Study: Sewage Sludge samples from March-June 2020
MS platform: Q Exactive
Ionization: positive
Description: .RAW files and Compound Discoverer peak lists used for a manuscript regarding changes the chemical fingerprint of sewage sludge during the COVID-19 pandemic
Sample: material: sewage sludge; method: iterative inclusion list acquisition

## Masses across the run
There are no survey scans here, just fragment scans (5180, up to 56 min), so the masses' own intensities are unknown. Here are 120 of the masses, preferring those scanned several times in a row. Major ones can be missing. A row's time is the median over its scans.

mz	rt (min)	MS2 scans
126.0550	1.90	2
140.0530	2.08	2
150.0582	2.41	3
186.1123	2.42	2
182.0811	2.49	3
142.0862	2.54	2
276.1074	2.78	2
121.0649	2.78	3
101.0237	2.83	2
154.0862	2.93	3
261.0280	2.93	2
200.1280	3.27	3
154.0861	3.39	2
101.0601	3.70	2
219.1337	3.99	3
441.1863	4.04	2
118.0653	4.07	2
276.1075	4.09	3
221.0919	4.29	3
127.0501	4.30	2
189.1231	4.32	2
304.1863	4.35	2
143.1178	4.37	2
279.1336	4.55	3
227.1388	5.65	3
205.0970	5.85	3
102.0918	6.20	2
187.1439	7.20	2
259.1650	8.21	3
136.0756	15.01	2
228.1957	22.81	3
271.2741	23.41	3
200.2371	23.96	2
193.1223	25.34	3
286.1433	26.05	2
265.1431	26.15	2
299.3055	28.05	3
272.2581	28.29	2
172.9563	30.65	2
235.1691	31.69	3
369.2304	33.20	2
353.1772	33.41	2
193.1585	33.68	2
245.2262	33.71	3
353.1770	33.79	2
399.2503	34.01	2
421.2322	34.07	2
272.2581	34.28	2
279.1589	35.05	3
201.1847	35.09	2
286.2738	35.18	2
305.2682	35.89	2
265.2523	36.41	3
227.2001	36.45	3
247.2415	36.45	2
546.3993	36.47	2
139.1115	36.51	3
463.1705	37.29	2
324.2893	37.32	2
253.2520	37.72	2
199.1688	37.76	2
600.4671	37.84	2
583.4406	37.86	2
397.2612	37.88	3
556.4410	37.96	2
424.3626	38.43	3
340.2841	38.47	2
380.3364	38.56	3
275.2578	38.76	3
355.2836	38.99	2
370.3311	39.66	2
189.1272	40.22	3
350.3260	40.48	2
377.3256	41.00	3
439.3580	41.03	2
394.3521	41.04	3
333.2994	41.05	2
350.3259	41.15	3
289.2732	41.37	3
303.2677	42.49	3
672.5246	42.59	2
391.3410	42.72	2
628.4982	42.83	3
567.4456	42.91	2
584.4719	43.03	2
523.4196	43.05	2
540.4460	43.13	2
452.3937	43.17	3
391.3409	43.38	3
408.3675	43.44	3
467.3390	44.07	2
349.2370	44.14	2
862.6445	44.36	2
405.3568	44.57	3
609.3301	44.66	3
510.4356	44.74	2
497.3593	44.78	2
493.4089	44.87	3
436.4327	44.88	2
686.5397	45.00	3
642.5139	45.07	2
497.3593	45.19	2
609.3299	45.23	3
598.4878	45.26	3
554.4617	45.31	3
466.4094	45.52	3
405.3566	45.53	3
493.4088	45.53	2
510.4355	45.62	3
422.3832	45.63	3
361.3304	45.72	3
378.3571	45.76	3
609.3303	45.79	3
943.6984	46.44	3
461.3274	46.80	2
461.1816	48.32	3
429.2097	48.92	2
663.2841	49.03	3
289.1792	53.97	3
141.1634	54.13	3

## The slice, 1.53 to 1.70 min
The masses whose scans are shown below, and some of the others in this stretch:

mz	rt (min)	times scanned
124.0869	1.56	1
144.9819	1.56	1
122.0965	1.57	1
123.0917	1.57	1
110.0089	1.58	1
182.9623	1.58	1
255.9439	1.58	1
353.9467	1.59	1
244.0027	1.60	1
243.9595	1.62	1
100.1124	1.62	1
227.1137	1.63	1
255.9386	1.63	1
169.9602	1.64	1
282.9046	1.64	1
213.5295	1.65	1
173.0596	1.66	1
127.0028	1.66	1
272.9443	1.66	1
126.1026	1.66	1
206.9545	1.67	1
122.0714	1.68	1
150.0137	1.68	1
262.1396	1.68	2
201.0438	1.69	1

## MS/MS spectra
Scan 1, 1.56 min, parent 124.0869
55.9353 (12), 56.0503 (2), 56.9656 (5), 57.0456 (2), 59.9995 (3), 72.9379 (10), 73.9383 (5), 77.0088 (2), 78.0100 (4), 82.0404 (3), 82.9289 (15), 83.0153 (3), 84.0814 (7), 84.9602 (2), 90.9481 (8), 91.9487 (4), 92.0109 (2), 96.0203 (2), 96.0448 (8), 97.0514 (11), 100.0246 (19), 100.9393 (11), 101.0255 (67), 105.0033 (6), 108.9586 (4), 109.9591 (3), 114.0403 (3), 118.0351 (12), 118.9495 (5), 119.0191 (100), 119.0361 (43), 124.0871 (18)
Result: Likely inorganic or metal-containing ion. A better scan would help confirm this. Confidence 0.78.

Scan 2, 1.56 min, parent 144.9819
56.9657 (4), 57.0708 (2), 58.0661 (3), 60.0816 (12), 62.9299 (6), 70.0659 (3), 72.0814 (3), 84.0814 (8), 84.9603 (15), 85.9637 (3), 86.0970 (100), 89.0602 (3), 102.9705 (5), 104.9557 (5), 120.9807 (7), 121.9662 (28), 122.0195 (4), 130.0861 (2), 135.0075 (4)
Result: Likely inorganic or metal-containing ion. A better scan would help confirm this. Confidence 0.78.

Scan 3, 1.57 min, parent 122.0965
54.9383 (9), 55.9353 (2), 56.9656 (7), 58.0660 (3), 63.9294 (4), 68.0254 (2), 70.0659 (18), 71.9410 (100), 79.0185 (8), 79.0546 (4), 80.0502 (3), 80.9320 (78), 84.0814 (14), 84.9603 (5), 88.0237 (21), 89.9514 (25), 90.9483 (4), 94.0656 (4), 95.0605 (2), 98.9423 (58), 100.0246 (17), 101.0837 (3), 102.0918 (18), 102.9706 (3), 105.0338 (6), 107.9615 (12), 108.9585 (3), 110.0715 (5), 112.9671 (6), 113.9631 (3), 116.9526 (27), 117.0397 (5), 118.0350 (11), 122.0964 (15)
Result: Likely inorganic or metal-containing ion. A better scan would help confirm this. Confidence 0.78.

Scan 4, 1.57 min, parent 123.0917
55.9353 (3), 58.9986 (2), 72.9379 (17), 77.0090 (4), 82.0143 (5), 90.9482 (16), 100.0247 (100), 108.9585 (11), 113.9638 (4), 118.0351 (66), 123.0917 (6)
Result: Tentative composition C7H11N2+. This spectrum alone may not be enough to confirm it. Some main peaks are unassigned, so the spectrum may be mixed.

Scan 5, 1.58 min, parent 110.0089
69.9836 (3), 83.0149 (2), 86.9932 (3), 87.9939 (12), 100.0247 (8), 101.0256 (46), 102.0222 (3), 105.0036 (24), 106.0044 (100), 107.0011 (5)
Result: Probably not a sample metabolite as such: magnesium adduct ion, MgC3H4NO2+. A better scan would help confirm this. Confidence 0.94.

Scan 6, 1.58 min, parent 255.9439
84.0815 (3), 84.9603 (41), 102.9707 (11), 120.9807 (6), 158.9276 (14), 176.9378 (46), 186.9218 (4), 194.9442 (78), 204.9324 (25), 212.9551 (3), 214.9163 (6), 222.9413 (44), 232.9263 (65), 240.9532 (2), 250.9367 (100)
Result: Likely inorganic or metal-containing ion. Confidence 0.80.

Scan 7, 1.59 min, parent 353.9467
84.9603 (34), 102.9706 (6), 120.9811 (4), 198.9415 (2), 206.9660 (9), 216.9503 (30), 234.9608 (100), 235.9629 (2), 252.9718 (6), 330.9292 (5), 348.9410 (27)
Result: Likely inorganic or metal-containing ion. Confidence 0.80.

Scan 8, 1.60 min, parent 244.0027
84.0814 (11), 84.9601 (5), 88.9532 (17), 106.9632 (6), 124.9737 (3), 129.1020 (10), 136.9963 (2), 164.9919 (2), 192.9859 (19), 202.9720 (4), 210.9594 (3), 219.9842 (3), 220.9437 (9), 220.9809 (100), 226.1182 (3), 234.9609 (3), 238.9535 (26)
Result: Likely inorganic or metal-containing ion. Confidence 0.80.

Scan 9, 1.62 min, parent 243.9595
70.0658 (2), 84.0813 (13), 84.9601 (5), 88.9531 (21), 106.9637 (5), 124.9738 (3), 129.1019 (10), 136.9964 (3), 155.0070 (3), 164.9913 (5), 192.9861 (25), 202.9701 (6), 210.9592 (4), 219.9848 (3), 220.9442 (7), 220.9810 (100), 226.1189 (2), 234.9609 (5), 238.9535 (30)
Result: Likely inorganic or metal-containing ion. Confidence 0.80.

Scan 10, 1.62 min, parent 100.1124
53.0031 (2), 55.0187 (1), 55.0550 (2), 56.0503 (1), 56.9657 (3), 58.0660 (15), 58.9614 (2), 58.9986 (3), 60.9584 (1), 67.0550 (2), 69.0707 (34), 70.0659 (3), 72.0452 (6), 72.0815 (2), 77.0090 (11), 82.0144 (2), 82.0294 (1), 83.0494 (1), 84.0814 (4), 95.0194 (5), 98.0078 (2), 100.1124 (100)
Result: Likely formula C6H13N ([M+H]+, ion C6H14N+). Confidence 0.77.
Peak assignments: 55.0550 C4H7+; 58.0660 C3H8N+; 69.0707 C5H9+; 70.0659 C4H8N+; 72.0815 C4H10N+; 84.0814 C5H10N+; 100.1124 C6H14N+ precursor

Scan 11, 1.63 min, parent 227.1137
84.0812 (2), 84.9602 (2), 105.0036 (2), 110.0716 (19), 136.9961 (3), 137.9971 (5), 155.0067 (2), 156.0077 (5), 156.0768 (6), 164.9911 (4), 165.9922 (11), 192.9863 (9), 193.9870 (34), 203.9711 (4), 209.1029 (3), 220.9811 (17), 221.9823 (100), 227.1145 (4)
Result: Tentative composition C9H15N4O3+. This spectrum alone may not be enough to confirm it. Some main peaks are unassigned, so the spectrum may be mixed.

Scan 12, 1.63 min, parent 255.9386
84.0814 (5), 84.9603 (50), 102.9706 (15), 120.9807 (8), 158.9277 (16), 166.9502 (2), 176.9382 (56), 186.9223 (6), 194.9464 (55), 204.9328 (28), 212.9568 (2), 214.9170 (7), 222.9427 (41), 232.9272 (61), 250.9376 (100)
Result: Likely inorganic or metal-containing ion. Confidence 0.80.

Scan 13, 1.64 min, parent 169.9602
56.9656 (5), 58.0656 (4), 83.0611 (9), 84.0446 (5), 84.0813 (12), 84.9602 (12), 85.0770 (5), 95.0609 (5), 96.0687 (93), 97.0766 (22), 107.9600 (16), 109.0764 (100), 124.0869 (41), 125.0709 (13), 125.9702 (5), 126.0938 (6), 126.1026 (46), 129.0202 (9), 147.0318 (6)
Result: No formula scored well. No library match.

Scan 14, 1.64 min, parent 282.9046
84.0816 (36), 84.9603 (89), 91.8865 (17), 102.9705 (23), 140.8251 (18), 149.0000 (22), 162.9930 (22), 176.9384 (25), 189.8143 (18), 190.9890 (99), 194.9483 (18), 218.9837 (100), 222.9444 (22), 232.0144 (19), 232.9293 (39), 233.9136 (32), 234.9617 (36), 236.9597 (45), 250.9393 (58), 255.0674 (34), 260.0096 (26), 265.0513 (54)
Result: Likely inorganic or metal-containing ion. Confidence 0.65.

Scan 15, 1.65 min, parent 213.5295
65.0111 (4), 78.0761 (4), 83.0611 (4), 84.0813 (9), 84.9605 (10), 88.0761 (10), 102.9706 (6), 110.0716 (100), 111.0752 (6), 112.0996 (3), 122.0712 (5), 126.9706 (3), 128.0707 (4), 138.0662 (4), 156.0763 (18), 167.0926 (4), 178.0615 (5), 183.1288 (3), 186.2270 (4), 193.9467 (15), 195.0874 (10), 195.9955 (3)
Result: No formula scored well. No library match.

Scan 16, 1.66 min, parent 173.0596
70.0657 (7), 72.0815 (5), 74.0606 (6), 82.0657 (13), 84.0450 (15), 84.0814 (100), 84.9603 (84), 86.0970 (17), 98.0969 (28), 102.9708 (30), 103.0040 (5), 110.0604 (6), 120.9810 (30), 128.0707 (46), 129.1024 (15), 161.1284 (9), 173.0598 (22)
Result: Fragments with one fitting formula: 110.0604 C6H8NO+, 98.0969 C6H12N+, 84.0814 C5H10N+, 82.0657 C5H8N+, 70.0657 C4H8N+. Often a marker: 84.0814 (lysine or pipecolate immonium); isomers are possible. No formula scored well. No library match.

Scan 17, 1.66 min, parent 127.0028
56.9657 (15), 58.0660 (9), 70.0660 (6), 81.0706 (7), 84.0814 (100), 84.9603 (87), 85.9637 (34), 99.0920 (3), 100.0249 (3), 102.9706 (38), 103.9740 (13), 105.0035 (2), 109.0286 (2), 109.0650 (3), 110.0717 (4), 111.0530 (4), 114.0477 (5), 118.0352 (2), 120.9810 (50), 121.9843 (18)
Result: No formula scored well. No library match.

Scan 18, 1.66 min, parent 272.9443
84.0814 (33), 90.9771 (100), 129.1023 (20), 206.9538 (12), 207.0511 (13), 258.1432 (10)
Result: No formula scored well. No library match.

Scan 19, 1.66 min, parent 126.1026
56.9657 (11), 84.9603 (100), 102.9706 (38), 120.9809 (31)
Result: Tentative composition C6H12N3+. Possibly formed in the source. Some main peaks are unassigned, so the spectrum may be mixed.

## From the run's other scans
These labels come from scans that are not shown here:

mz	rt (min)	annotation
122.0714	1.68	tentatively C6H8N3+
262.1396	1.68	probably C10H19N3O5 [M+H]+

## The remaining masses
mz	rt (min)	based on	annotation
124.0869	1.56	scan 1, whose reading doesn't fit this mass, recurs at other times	unassigned (perhaps background, or a peak's tail)
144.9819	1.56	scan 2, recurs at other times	probably an inorganic or metal-containing ion (perhaps background, or a peak's tail)
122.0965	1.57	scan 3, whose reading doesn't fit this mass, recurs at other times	unassigned (perhaps background, or a peak's tail)
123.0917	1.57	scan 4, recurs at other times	tentatively C7H11N2+ (the spectrum may be mixed) (perhaps background, or a peak's tail)
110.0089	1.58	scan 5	probably a magnesium adduct ion
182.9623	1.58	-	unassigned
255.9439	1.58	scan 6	probably an inorganic or metal-containing ion
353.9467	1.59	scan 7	probably an inorganic or metal-containing ion
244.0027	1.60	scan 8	probably an inorganic or metal-containing ion
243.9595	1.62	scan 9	probably an inorganic or metal-containing ion
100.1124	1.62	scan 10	probably C6H13N [M+H]+
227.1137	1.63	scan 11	tentatively C9H15N4O3+ (the spectrum may be mixed)
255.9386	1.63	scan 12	probably an inorganic or metal-containing ion
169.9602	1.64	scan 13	unassigned
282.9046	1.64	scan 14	probably an inorganic or metal-containing ion
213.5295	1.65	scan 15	unassigned
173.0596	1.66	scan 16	unassigned
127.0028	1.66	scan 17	unassigned
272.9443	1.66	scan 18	unassigned
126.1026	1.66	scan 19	tentatively C6H12N3+ (the spectrum may be mixed)
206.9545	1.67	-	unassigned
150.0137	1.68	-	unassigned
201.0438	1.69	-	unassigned